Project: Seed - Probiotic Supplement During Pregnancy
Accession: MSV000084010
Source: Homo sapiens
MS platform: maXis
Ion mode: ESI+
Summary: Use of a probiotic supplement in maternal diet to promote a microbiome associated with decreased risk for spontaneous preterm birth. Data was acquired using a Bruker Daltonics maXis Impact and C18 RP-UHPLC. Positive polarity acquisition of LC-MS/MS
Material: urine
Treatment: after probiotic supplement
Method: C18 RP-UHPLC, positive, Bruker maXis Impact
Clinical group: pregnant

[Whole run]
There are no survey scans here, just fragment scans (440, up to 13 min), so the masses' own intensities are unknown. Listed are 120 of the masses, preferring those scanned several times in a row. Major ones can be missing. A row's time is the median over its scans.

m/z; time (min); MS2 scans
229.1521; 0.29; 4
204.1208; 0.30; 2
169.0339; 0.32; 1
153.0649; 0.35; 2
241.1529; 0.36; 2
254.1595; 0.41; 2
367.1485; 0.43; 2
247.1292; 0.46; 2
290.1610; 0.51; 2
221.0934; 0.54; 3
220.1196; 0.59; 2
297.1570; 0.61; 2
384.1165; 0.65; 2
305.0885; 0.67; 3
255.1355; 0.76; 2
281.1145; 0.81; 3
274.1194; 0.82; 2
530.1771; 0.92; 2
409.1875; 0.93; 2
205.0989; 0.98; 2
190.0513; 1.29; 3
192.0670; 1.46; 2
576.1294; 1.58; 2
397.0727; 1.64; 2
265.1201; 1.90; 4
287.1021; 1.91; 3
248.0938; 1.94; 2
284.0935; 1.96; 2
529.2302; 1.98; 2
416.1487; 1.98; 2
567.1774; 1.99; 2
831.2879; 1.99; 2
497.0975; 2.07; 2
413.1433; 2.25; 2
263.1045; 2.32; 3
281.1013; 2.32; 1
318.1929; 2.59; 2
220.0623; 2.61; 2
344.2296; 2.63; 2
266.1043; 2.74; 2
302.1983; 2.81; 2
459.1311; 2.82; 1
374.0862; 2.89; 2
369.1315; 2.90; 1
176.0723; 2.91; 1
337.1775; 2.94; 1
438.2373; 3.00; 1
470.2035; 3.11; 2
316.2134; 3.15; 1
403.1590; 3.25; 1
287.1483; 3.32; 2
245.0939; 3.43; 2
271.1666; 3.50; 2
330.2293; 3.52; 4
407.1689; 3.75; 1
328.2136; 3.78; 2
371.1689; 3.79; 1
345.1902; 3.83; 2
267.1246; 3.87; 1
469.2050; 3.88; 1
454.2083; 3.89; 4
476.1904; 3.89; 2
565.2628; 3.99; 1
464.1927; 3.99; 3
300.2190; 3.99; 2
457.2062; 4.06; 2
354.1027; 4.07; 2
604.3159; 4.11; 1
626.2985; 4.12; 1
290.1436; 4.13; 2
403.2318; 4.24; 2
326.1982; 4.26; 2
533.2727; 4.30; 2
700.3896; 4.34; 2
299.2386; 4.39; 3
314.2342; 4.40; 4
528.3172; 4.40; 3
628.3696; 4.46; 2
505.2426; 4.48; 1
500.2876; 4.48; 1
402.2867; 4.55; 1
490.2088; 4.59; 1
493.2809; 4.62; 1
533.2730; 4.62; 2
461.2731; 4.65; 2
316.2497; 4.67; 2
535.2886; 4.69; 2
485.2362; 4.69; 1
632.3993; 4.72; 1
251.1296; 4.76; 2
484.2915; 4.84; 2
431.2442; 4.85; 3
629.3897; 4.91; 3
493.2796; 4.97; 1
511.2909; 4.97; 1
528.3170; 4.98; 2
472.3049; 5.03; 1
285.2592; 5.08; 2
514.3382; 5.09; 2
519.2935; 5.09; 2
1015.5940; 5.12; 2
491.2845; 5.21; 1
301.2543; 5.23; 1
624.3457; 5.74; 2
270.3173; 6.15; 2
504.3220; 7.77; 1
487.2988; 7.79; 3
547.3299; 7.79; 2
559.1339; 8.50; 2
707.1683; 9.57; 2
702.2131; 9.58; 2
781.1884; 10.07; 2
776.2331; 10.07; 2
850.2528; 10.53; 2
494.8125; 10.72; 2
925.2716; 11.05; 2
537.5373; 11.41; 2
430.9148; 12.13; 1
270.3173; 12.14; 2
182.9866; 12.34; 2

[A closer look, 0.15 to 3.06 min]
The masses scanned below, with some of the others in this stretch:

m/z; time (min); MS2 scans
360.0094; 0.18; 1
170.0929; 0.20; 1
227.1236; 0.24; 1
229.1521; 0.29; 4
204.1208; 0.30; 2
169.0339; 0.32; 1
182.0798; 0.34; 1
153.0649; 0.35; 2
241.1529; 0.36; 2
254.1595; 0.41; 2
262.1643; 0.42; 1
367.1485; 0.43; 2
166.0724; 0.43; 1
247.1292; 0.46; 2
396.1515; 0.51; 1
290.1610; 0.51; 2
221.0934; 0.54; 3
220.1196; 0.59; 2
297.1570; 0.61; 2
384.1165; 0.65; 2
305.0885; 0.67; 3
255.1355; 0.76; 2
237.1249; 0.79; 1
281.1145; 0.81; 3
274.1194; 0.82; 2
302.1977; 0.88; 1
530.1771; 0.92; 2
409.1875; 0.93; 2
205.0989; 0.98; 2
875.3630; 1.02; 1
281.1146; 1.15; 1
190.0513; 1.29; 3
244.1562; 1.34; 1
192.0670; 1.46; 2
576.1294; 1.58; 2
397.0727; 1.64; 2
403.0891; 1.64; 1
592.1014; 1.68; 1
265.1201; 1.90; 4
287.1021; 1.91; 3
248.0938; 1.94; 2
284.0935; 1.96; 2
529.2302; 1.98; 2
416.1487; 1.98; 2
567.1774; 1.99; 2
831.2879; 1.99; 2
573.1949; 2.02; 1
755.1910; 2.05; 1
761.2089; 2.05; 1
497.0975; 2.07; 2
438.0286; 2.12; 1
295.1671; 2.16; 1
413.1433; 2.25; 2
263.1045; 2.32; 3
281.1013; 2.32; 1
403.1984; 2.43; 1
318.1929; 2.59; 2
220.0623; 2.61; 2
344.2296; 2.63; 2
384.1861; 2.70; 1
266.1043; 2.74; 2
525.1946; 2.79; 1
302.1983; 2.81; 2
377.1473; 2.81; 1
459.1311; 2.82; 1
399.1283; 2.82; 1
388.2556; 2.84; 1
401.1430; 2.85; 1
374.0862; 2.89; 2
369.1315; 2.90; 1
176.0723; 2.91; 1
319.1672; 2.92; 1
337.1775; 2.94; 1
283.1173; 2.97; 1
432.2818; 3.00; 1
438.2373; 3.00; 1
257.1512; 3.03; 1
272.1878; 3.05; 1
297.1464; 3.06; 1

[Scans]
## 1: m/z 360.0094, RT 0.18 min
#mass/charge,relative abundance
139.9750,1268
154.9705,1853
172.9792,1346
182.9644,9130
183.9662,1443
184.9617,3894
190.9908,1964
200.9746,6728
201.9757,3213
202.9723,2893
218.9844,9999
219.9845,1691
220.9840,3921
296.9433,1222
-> Likely inorganic or metal-containing ion.

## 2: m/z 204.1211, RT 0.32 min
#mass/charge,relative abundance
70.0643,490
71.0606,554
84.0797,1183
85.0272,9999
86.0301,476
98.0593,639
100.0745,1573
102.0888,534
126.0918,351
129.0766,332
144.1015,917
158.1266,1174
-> By mass alone: 84.0797 C5H10N+, 71.0606 C3H7N2+. Formula: undetermined. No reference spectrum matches.

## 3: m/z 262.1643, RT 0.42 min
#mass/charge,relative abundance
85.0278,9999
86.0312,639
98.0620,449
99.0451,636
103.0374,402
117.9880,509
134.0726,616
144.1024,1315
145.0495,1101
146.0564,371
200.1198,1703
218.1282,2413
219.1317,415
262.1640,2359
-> Tentatively the lipid CAR 5:0;O (C12H23NO5, [M+H]+). A better scan would help confirm this.
Fragment ions: m/z 85.0278 C4H5O2+ (C8H19NO3 lost); m/z 98.0620 C5H8NO+ (C7H16O4 lost); m/z 99.0451 C5H7O2+ (C7H17NO3 lost); m/z 144.1024 C7H14NO2+ (C5H10O3 lost); m/z 145.0495 C6H9O4+ (C6H15NO lost); m/z 262.1640 C12H24NO5+ precursor

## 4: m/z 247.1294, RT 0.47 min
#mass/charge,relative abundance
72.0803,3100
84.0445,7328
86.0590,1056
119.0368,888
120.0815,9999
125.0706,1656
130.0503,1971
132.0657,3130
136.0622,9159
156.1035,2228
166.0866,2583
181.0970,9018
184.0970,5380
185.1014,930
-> C10H19N2O5+; most likely C10H18N2O5 as [M+H]+. No structure assigned. Class: Carboxylic acids and derivatives.
Structure candidates for C10H18N2O5 [M+H]+, most likely first: gamma-glutamylvaline, CC(C)C(NC(=O)CCC(N)C(=O)O)C(=O)O (27%); 2-amino-5-[[(1S)-1-carboxybutyl]amino]-5-oxopentanoic acid, CCCC(NC(=O)CCC(N)C(=O)O)C(=O)O (7%); something else (66%)
Fragment ions: m/z 72.0803 C4H10N+ (C6H9NO5 lost); m/z 84.0445 C4H6NO+ (C6H13NO4 lost); m/z 86.0590 C4H8NO+ (C6H11NO4 lost); m/z 120.0815 C8H10N+; m/z 125.0706 C6H9N2O+ (C4H10O4 lost); m/z 130.0503 C5H8NO3+ (C5H11NO2 lost); m/z 132.0657 C5H10NO3+ (C5H9NO2 lost); m/z 136.0622 C4H10NO4+ (C6H9NO lost); m/z 156.1035 C8H14NO2+ (C2H5NO3 lost); m/z 166.0866 C9H12NO2+; m/z 181.0970 C9H13N2O2+; m/z 184.0970 C9H14NO3+ (CH5NO2 lost)

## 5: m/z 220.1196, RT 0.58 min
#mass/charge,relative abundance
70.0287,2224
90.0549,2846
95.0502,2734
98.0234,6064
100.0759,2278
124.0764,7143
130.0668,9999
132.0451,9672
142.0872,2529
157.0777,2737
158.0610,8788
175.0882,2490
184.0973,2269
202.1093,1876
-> Likely pantothenic acid, CC(C)(CO)C(O)C(=O)NCCC(=O)O (C9H17NO5, [M+H]+). Class: Organooxygen compounds.
Structure candidates for C9H17NO5 [M+H]+, most likely first: pantothenic acid, CC(C)(CO)C(O)C(=O)NCCC(=O)O (81%); 3-[(3,5-dihydroxy-3-methylpentanoyl)amino]propanoic acid, CC(O)(CCO)CC(=O)NCCC(=O)O (3%); something else (16%)
Fragment ions: m/z 70.0287 C3H4NO+ (C6H14O4 lost); m/z 90.0549 C3H8NO2+ (C6H10O3 lost); m/z 95.0502 C6H7O+; m/z 98.0234 C4H4NO2+; m/z 100.0759 C5H10NO+ (C4H8O4 lost); m/z 124.0764 C7H10NO+; m/z 130.0668 C9H8N+; m/z 132.0451 C8H6NO+; m/z 142.0872 C7H12NO2+ (C2H6O3 lost); m/z 184.0973 C9H14NO3+ (2 H2O lost); m/z 202.1093 C9H16NO4+ (H2O lost)

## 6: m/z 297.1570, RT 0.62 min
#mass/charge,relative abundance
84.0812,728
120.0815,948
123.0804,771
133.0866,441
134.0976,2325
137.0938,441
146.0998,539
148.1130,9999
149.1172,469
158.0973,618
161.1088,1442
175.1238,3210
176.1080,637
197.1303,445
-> By mass alone: 134.0976 C9H12N+, 84.0812 C5H10N+. Candidate ion formulas, none certain: C13H21N4O4+, score 0.21. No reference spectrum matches.

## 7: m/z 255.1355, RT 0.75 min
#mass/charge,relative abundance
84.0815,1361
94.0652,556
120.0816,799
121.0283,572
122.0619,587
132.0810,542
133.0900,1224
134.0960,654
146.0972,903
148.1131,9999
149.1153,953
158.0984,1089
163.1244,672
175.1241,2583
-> C12H19N2O4+; most likely C12H18N2O4 as [M+H]+. No structure assigned.
Fragment ions: m/z 84.0815 C5H10N+ (C7H9NO4 lost); m/z 94.0652 C6H8N+ (C6H11NO4 lost); m/z 120.0816 C8H10N+ (C4H9NO4 lost); m/z 121.0283 C7H5O2+ (C5H14N2O2 lost); m/z 122.0619 C7H8NO+ (C5H11NO3 lost); m/z 132.0810 C9H10N+ (C3H9NO4 lost); m/z 134.0960 C9H12N+ (C3H7NO4 lost); m/z 146.0972 C10H12N+ (C2H7NO4 lost); m/z 148.1131 C10H14N+ (C2H5NO4 lost); m/z 158.0984 C11H12N+; m/z 163.1244 C10H15N2+ (C2H4O4 lost); m/z 175.1241 C11H15N2+ (CH4O4 lost)

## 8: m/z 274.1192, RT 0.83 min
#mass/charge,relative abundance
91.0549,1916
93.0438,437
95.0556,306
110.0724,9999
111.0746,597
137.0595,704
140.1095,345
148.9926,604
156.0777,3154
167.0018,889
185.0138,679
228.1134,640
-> C14H16N3O3+; most likely C14H15N3O3 as [M+H]+. No structure assigned. Class: Carboxylic acids and derivatives.
Structure candidates for C14H15N3O3 [M+H]+, most likely first: O=C(Cc1ccccc1)NC(Cc1cnc[nH]1)C(=O)O (49%); something else (51%)
Fragment ions: m/z 91.0549 C7H7+ (C7H9N3O3 lost); m/z 93.0438 C5H5N2+ (C9H11NO3 lost); m/z 110.0724 C5H8N3+ (C9H8O3 lost); m/z 156.0777 C6H10N3O2+ (C8H6O lost); m/z 228.1134 C13H14N3O+ (CH2O2 lost)

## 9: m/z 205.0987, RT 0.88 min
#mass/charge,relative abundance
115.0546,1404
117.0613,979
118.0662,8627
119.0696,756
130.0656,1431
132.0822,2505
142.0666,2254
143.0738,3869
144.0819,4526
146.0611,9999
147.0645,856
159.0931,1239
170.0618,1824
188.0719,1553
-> Neutral formula C11H12N2O2 ([M+H]+); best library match Tryptophan, SMILES NC(Cc1c[nH]c2ccccc12)C(=O)O. (Indoles and derivatives).
Fragment ions: m/z 115.0546 C9H7+ (C2H6N2O2 lost); m/z 118.0662 C8H8N+ (*c1c[nH]c2ccccc12); m/z 130.0656 C9H8N+ indolylmethyl (quinolinium); m/z 132.0822 C9H10N+ (*Cc1c[nH]c2ccccc12); m/z 142.0666 C10H8N+ (CH5NO2 lost); m/z 144.0819 C10H10N+ (CH3NO2 lost); m/z 146.0611 C9H8NO+ (C2H5NO lost); m/z 159.0931 C10H11N2+ tryptophan immonium; m/z 170.0618 C11H8NO+ (H2O + NH3 lost); m/z 188.0719 C11H10NO2+ (NH3 lost)

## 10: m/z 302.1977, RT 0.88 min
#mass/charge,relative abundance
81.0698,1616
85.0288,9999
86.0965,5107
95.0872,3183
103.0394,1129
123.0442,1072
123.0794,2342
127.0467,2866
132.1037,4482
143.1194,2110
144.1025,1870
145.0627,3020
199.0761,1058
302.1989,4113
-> CAR 8:1;O, C15H27NO5, [M+H]+; acylcarnitine by its class-specific fragments.
Fragment ions: m/z 81.0698 C6H9+; m/z 85.0288 C4H5O2+; m/z 86.0965 C5H12N+; m/z 95.0872 C7H11+; m/z 103.0394 C4H7O3+ (C11H21NO2 lost); m/z 123.0442 C7H7O2+; m/z 132.1037 C6H14NO2+ (C9H14O3 lost); m/z 144.1025 C7H14NO2+ (C8H14O3 lost); m/z 302.1989 C15H28NO5+ precursor

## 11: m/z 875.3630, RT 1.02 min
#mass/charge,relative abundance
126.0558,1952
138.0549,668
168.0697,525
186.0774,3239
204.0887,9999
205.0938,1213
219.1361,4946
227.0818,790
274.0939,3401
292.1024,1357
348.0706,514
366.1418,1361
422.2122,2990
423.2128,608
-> Tentative composition C34H59N4O22+.
Fragment ions: m/z 126.0558 C6H8NO2+; m/z 138.0549 C7H8NO2+; m/z 186.0774 C8H12NO4+; m/z 204.0887 C8H14NO5+; m/z 219.1361 C9H19N2O4+; m/z 227.0818 C13H11N2O2+; m/z 274.0939 C11H16NO7+

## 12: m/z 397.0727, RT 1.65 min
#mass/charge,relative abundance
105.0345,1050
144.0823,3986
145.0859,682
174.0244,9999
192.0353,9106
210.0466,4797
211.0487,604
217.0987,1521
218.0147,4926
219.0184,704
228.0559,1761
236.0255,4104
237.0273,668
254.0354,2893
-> By mass alone: 144.0823 C10H10N+. Candidate ion formulas, none certain: C16H17N2O8S+, score 0.25. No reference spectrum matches.

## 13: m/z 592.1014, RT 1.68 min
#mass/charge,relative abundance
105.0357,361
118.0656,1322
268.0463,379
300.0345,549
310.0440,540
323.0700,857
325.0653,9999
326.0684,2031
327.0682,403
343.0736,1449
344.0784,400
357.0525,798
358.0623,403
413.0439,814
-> Candidate ion formulas, none certain: C22H26NO16S+, score 0.44. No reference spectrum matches.

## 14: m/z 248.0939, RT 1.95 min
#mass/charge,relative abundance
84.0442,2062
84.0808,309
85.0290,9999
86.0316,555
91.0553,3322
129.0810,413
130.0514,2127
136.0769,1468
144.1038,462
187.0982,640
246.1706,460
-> C13H14NO4+; most likely C13H13NO4 as [M+H]+. No structure assigned.
Fragment ions: m/z 84.0442 C4H6NO+ (C9H8O3 lost); m/z 85.0290 C4H5O2+ (C9H9NO2 lost); m/z 91.0553 C7H7+ (C6H7NO4 lost); m/z 130.0514 C5H8NO3+ (C8H6O lost); m/z 136.0769 C8H10NO+ (C5H4O3 lost)

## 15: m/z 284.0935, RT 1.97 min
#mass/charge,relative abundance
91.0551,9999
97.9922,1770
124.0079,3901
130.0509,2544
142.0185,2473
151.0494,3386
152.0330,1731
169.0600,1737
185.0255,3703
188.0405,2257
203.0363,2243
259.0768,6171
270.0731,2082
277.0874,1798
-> By mass alone: 91.0551 C7H7+. Commonly read as 91.0551 (benzyl or tropylium), though other structures fit. Formula: undetermined. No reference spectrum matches.

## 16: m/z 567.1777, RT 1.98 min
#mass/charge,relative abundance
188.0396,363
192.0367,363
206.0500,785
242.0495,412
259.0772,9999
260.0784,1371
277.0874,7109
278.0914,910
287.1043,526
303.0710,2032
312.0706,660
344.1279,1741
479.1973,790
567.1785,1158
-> Candidate ion formulas, none certain: C24H31N4O10S+, score 0.18. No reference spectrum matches.

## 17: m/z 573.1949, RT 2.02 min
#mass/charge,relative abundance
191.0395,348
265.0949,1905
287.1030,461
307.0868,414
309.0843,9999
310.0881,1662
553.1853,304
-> Candidate ion formulas, none certain: C24H33N2O14+, score 0.18. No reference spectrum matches.

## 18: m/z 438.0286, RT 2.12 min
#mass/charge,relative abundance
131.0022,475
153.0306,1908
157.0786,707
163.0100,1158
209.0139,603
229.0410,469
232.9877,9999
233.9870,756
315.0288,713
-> Likely inorganic or metal-containing ion.

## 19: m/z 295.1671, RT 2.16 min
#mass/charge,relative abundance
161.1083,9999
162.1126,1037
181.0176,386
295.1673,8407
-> Likely H-Tyr-Leu-OH, CC(C)CC(NC(=O)C(N)Cc1ccc(O)cc1)C(=O)O or a close isomer (C15H22N2O4, [M+H]+). Class: Carboxylic acids and derivatives. A better scan would help confirm this.
Structure candidates for C15H22N2O4 [M+H]+, most likely first: H-Tyr-Leu-OH, CC(C)CC(NC(=O)C(N)Cc1ccc(O)cc1)C(=O)O (36%); H-Tyr-Ile-OH, CCC(C)C(NC(=O)C(N)Cc1ccc(O)cc1)C(=O)O (8%); something else (56%)
Fragment ions: m/z 161.1083 C10H13N2+ (C5H10O4 lost); m/z 295.1673 C15H23N2O4+ precursor

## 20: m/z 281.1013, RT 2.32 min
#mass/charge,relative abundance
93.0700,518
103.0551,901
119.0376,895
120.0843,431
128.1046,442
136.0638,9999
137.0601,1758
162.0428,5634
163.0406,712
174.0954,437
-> Tentatively 3-hydroxy-2-(7H-purin-6-ylcarbamoylamino)butanoic acid, CC(O)C(NC(=O)Nc1ncnc2nc[nH]c12)C(=O)O (C10H12N6O4, [M+H]+).
Structure candidates for C10H12N6O4 [M+H]+, most likely first: 3-hydroxy-2-(7H-purin-6-ylcarbamoylamino)butanoic acid, CC(O)C(NC(=O)Nc1ncnc2nc[nH]c12)C(=O)O (63%); something else (37%)
Fragment ions: m/z 136.0638 C5H6N5+ (C5H7NO4 lost); m/z 162.0428 C6H4N5O+ (C4H9NO3 lost)

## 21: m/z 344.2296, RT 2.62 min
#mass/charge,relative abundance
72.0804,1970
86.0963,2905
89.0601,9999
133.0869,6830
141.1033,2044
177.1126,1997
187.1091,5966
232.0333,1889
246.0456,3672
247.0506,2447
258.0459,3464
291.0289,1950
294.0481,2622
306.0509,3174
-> Tentative composition C14H34NO8+. Some main peaks are unassigned, so the spectrum may be mixed.

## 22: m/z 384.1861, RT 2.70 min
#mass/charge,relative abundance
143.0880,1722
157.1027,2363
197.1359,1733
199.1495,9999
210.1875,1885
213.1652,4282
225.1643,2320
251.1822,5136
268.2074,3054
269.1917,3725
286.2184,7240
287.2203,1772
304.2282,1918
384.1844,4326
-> C19H30NO5S+; most likely C19H29NO5S as [M+H]+. No structure assigned. Class: Steroids and steroid derivatives.
Fragment ions: m/z 143.0880 C11H11+; m/z 157.1027 C12H13+; m/z 199.1495 C15H19+ (C4H11NO5S lost); m/z 210.1875 C13H24NO+ (C6H6O4S lost); m/z 213.1652 C16H21+ (C3H9NO5S lost); m/z 225.1643 C17H21+; m/z 251.1822 C16H27S+ (C3H3NO5 lost); m/z 286.2184 C19H28NO+ (H2O4S lost); m/z 304.2282 C19H30NO2+ (SO3 lost); m/z 384.1844 C19H30NO5S+ precursor

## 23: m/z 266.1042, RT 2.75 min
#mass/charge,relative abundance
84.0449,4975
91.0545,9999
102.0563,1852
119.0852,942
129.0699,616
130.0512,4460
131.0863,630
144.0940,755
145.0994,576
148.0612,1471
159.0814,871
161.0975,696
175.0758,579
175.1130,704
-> Likely N-Phenylacetylglutamic acid, O=C(O)CCC(NC(=O)Cc1ccccc1)C(=O)O (C13H15NO5, [M+H]+). Class: Carboxylic acids and derivatives.
Structure candidates for C13H15NO5 [M+H]+, most likely first: N-Phenylacetylglutamic acid, O=C(O)CCC(NC(=O)Cc1ccccc1)C(=O)O (79%); something else (21%)
Fragment ions: m/z 84.0449 C4H6NO+ (C9H10O4 lost); m/z 91.0545 C7H7+ benzyl/tropylium; m/z 102.0563 C4H8NO2+ (C9H8O3 lost); m/z 119.0852 C9H11+ (C4H5NO5 lost); m/z 129.0699 C10H9+ (C3H7NO5 lost); m/z 130.0512 C5H8NO3+ (C8H8O2 lost); m/z 131.0863 C10H11+ (C3H5NO5 lost); m/z 148.0612 C5H10NO4+ (*NC(CCC(=O)O)C(=O)O); m/z 159.0814 C11H11O+ (C2H5NO4 lost); m/z 161.0975 C11H13O+ (C2H3NO4 lost); m/z 175.0758 C11H11O2+ (C2H5NO3 lost); m/z 175.1130 C12H15O+ (CHNO4 lost)

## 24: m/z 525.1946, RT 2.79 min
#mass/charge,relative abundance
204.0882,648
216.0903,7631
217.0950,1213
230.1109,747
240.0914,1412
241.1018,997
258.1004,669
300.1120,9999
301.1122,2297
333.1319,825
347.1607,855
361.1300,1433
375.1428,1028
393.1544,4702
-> Tentatively COC(=O)NC(C(=O)OC)C(O)Cc1c(C)nc2n(C)c3c(ncn3C3OC(CO)C(O)C3O)c(=O)n12 (C21H28N6O10, [M+H]+).
Structure candidates for C21H28N6O10 [M+H]+, most likely first: COC(=O)NC(C(=O)OC)C(O)Cc1c(C)nc2n(C)c3c(ncn3C3OC(CO)C(O)C3O)c(=O)n12 (57%); something else (43%)
Fragment ions: m/z 393.1544 C16H21N6O6+ (C5H8O4 lost)

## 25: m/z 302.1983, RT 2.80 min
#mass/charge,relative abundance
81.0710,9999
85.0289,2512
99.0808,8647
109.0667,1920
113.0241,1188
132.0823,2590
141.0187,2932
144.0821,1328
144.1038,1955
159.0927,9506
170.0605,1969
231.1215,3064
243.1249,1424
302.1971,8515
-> Tentative composition C15H28NO5+.
Fragment ions: m/z 81.0710 C6H9+; m/z 85.0289 C4H5O2+; m/z 99.0808 C6H11O+; m/z 109.0667 C7H9O+ (C8H19NO4 lost); m/z 113.0241 C5H5O3+ (C10H23NO2 lost); m/z 132.0823 C9H10N+; m/z 141.0187 C6H5O4+; m/z 144.0821 C10H10N+; m/z 144.1038 C7H14NO2+ (C8H14O3 lost); m/z 243.1249 C12H19O5+ (C3H9N lost); m/z 302.1971 C15H28NO5+ precursor

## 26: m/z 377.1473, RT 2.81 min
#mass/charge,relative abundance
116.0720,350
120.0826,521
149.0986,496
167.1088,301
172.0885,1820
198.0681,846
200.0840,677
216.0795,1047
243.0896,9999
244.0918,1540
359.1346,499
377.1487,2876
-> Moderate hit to Riboflavin, Cc1cc2nc3c(=O)[nH]c(=O)nc-3n(CC(O)C(O)C(O)CO)c2cc1C; C17H20N4O6 as [M+H]+. The formula is firmer than the structure. Belongs to Organoheterocyclic compounds > Pteridines and derivatives.
Fragment ions: m/z 172.0885 C10H10N3+; m/z 198.0681 C11H8N3O+ (C6H13NO5 lost); m/z 200.0840 C11H10N3O+ (C6H11NO5 lost); m/z 359.1346 C17H19N4O5+ (H2O lost); m/z 377.1487 C17H21N4O6+ precursor

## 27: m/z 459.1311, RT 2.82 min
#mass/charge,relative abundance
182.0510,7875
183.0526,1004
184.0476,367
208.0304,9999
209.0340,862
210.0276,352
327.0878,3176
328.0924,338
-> Likely CSc1nc(NC(=O)NC(C(=O)O)C(C)O)c2ncn(C3OC(CO)C(O)C3O)c2n1 (C16H22N6O8S, [M+H]+). Class: Purine nucleosides.
Structure candidates for C16H22N6O8S [M+H]+, most likely first: CSc1nc(NC(=O)NC(C(=O)O)C(C)O)c2ncn(C3OC(CO)C(O)C3O)c2n1 (74%); something else (26%)

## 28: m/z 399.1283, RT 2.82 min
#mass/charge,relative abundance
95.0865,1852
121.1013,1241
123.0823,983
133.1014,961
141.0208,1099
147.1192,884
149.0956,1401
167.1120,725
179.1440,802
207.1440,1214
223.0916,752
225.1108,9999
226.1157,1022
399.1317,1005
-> Elutes with scan 26, and the two masses fit one molecule, C17H20N4O6, as [M+H]+ there and [M+Na]+ here. That would make the ion C17H20N4NaO6+.

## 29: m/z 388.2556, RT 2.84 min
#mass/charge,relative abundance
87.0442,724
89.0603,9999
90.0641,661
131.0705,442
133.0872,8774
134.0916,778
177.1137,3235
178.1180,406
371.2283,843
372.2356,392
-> Likely Octaethylene glycol, OCCOCCOCCOCCOCCOCCOCCOCCO (C16H34O9, [M+NH4]+). Class: Organooxygen compounds.
Structure candidates for C16H34O9 [M+NH4]+, most likely first: Octaethylene glycol, OCCOCCOCCOCCOCCOCCOCCOCCO (88%); something else (12%)
Fragment ions: m/z 87.0442 C4H7O2+; m/z 89.0603 C4H9O2+ (*CCOCCO); m/z 131.0705 C6H11O3+; m/z 133.0872 C6H13O3+ (*CCOCCOCCO); m/z 177.1137 C8H17O4+ (*CCOCCOCCOCCO); m/z 371.2283 C16H35O9+ (NH3 lost)

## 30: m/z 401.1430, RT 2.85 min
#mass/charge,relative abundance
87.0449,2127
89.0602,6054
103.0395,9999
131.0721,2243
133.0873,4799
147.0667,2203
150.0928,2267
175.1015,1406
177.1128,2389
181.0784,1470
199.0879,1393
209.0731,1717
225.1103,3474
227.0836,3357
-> Tentative composition C16H26NaO10+. A better scan would help confirm this.
Fragment ions: m/z 87.0449 C4H7O2+; m/z 89.0602 C4H9O2+; m/z 103.0395 C4H7O3+; m/z 131.0721 C6H11O3+; m/z 133.0873 C6H13O3+; m/z 147.0667 C6H11O4+; m/z 177.1128 C8H17O4+; m/z 225.1103 C10H18NaO4+ (C6H8O6 lost)

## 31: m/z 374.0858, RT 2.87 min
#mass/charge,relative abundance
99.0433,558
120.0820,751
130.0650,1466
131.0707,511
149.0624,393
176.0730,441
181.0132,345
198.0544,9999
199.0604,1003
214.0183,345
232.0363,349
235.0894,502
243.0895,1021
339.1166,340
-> C16H17NNaO8+; most likely C16H17NO8 as [M+Na]+. No structure assigned.
Fragment ions: m/z 120.0820 C8H10N+; m/z 176.0730 C10H10NO2+ (C6H7NaO6 lost); m/z 198.0544 C10H9NNaO2+ (C6H8O6 lost); m/z 243.0895 C11H15O6+ (C5H2NNaO2 lost)

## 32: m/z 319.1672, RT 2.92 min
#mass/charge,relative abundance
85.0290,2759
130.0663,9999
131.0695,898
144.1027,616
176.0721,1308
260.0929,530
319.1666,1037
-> Tentatively C[N+](C)(C)CC(CC(=O)[O-])OC(=O)Cc1c[nH]c2ccccc12 (C17H22N2O4, [M+H]+). Class: Indoles and derivatives.
Structure candidates for C17H22N2O4 [M+H]+, most likely first: C[N+](C)(C)CC(CC(=O)[O-])OC(=O)Cc1c[nH]c2ccccc12 (64%); something else (36%)
Fragment ions: m/z 85.0290 C4H5O2+; m/z 130.0663 C9H8N+ (C8H15NO4 lost); m/z 144.1027 C7H14NO2+ (C10H9NO2 lost); m/z 176.0721 C10H10NO2+ (C7H13NO2 lost); m/z 260.0929 C14H14NO4+ (C3H9N lost); m/z 319.1666 C17H23N2O4+ precursor

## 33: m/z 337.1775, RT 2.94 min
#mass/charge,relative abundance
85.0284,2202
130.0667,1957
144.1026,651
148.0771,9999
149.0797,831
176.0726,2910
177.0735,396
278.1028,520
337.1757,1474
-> Tentative composition C17H25N2O5+.
Structure candidates for C17H24N2O5 [M+H]+, most likely first: C[N+](C)(C)CC(CC(=O)[O-])OC(=O)CCC(=O)Nc1ccccc1 (in silico) (14%); something else (86%)
Fragment ions: m/z 85.0284 C4H5O2+; m/z 130.0667 C9H8N+; m/z 144.1026 C7H14NO2+ (C10H11NO3 lost); m/z 148.0771 C9H10NO+ (C8H15NO4 lost); m/z 176.0726 C10H10NO2+ (C7H15NO3 lost); m/z 278.1028 C14H16NO5+ (C3H9N lost); m/z 337.1757 C17H25N2O5+ precursor

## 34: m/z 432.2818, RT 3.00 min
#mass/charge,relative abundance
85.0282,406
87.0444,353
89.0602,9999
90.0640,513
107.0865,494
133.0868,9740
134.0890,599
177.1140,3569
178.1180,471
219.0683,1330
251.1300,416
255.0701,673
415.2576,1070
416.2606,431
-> Likely Nonaethylene glycol, OCCOCCOCCOCCOCCOCCOCCOCCOCCO (C18H38O10, [M+NH4]+). Class: Organooxygen compounds.
Structure candidates for C18H38O10 [M+NH4]+, most likely first: Nonaethylene glycol, OCCOCCOCCOCCOCCOCCOCCOCCOCCO (85%); something else (15%)
Fragment ions: m/z 85.0282 C4H5O2+; m/z 89.0602 C4H9O2+ (*CCOCCO); m/z 107.0865 C8H11+; m/z 133.0868 C6H13O3+ (*CCOCCOCCO); m/z 177.1140 C8H17O4+ (*CCOCCOCCOCCO); m/z 415.2576 C18H39O10+ (NH3 lost)

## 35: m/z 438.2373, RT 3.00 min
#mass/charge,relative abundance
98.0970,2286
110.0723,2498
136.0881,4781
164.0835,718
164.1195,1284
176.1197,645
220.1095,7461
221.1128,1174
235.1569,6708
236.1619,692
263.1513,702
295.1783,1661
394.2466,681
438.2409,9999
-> Losses from the precursor: C8H13NO5 to 235.1569. By mass alone: 98.0970 C6H12N+. Formula: undetermined. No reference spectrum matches.

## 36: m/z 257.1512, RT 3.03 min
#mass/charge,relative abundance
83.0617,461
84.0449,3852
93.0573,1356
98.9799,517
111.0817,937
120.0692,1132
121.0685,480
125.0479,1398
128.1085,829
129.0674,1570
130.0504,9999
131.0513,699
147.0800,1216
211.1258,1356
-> Tentative composition C12H21N2O4+.
Structure candidates for C12H20N2O4 [M+H]+, most likely first: 5-amino-2-(hept-2-enoylamino)-5-oxopentanoic acid, CCCCC=CC(=O)NC(CCC(N)=O)C(=O)O (in silico) (11%); N(2)-[(2E)-3-methylhex-2-enoyl]-glutamine, CCCC(C)=CC(=O)NC(CCC(N)=O)C(=O)O (4%); something else (85%)
Fragment ions: m/z 83.0617 C4H7N2+ (C8H14O4 lost); m/z 84.0449 C4H6NO+ (C8H15NO3 lost); m/z 111.0817 C7H11O+ (C5H10N2O3 lost); m/z 128.1085 C7H14NO+ (C5H7NO3 lost); m/z 129.0674 C5H9N2O2+ (C7H12O2 lost); m/z 130.0504 C5H8NO3+ (C7H13NO lost); m/z 147.0800 C10H11O+

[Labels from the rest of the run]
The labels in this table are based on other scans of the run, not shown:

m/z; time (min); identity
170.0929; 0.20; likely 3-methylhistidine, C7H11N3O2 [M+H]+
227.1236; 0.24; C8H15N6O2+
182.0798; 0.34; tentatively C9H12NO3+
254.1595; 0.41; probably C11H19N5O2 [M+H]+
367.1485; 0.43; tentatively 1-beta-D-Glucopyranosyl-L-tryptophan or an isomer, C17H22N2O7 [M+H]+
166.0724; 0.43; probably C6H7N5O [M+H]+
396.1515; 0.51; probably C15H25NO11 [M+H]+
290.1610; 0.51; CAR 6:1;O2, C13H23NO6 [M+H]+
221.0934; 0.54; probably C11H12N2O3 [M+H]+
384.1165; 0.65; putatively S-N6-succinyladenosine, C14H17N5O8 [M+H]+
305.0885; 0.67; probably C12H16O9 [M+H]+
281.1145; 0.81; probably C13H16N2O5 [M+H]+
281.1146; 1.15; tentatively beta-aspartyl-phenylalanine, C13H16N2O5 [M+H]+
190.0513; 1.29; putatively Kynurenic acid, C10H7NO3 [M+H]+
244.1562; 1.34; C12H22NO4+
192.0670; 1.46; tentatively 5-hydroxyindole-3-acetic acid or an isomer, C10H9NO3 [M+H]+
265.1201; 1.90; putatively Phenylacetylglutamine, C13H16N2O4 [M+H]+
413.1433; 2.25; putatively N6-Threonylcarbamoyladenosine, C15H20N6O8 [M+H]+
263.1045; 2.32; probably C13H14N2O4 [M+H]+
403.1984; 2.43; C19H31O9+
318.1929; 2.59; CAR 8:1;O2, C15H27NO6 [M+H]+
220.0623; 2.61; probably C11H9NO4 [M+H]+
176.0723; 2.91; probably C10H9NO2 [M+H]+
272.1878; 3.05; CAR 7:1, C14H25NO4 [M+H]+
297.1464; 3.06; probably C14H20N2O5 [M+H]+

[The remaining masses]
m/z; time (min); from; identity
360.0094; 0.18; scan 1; probably an inorganic or metal-containing ion
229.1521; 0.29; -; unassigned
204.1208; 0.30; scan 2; unassigned
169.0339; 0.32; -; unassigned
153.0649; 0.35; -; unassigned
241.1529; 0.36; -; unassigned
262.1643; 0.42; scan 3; tentatively CAR 5:0;O, C12H23NO5 [M+H]+
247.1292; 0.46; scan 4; probably C10H18N2O5 [M+H]+
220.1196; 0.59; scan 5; likely pantothenic acid, C9H17NO5 [M+H]+
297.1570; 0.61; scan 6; unassigned
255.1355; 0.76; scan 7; probably C12H18N2O4 [M+H]+
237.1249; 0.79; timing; probably [M+H-H2O]+ of the molecule that gives 255.1355 (C12H18N2O4)
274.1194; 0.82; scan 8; probably C14H15N3O3 [M+H]+
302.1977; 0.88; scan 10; CAR 8:1;O, C15H27NO5 [M+H]+
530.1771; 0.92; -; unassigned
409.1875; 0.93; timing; probably [2M+H]+ of the molecule that gives 205.0989 (putatively Tryptophan)
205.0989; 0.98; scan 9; putatively Tryptophan, C11H12N2O2 [M+H]+
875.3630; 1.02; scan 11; tentatively C34H59N4O22+
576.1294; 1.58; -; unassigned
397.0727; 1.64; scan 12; unassigned
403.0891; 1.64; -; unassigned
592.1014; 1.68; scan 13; unassigned
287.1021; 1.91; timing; probably [M+Na]+ of the molecule that gives 265.1201 (putatively Phenylacetylglutamine)
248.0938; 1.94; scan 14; probably C13H13NO4 [M+H]+
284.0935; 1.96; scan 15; unassigned
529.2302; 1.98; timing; probably [2M+H]+ of the molecule that gives 265.1201 (putatively Phenylacetylglutamine)
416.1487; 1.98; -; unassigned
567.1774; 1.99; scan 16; unassigned
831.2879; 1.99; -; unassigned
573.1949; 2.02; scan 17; unassigned
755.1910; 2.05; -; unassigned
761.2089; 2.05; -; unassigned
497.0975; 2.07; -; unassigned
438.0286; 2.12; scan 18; probably an inorganic or metal-containing ion
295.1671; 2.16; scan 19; likely H-Tyr-Leu-OH or an isomer, C15H22N2O4 [M+H]+
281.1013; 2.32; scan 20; tentatively 3-hydroxy-2-(7H-purin-6-ylcarbamoylamino)butanoic acid, C10H12N6O4 [M+H]+
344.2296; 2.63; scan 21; tentatively C14H34NO8+ (the spectrum may be mixed)
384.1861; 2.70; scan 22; probably C19H29NO5S [M+H]+
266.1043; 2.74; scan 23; likely N-Phenylacetylglutamic acid, C13H15NO5 [M+H]+
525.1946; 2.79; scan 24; tentatively COC(=O)NC(C(=O)OC)C(O)Cc1c(C)nc2n(C)c3c(ncn3C3OC(CO)C(O)C3O)c(=O)n12, C21H28N6O10 [M+H]+
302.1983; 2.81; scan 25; tentatively C15H28NO5+
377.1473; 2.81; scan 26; tentatively Riboflavin or an isomer, C17H20N4O6 [M+H]+
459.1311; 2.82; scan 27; likely CSc1nc(NC(=O)NC(C(=O)O)C(C)O)c2ncn(C3OC(CO)C(O)C3O)c2n1, C16H22N6O8S [M+H]+
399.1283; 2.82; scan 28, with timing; probably [M+Na]+ of the molecule that gives 377.1473 (tentatively Riboflavin or an isomer)
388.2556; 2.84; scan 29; likely Octaethylene glycol, C16H34O9 [M+NH4]+, usually a lab contaminant
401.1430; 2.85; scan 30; tentatively C16H26NaO10+
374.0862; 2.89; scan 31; probably C16H17NO8 [M+Na]+
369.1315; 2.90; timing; probably [M+NH4]+ of the molecule that gives 374.0862 (C16H17NO8)
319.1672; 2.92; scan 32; tentatively C[N+](C)(C)CC(CC(=O)[O-])OC(=O)Cc1c[nH]c2ccccc12, C17H22N2O4 [M+H]+
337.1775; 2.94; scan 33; tentatively C17H25N2O5+
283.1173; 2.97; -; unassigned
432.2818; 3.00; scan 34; likely Nonaethylene glycol, C18H38O10 [M+NH4]+, usually a lab contaminant
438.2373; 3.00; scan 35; unassigned
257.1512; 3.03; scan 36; tentatively C12H21N2O4+

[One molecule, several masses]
- At 0.76 min, 2 masses probably come from one molecule, C12H18N2O4: 255.1355 [M+H]+ and 237.1249 [M+H-H2O]+.
- At 0.98 min, 2 masses probably come from one molecule, putatively Tryptophan (C11H12N2O2): 205.0989 [M+H]+ and 409.1875 [2M+H]+.
- At 1.90 min, 3 masses probably come from one molecule, putatively Phenylacetylglutamine (C13H16N2O4): 265.1201 [M+H]+, 287.1021 [M+Na]+ and 529.2302 [2M+H]+.
- At 2.81 min, 2 masses probably come from one molecule, tentatively Riboflavin or an isomer (C17H20N4O6): 377.1473 [M+H]+ and 399.1283 [M+Na]+.
- At 2.89 min, 2 masses probably come from one molecule, C16H17NO8: 374.0862 [M+Na]+ and 369.1315 [M+NH4]+.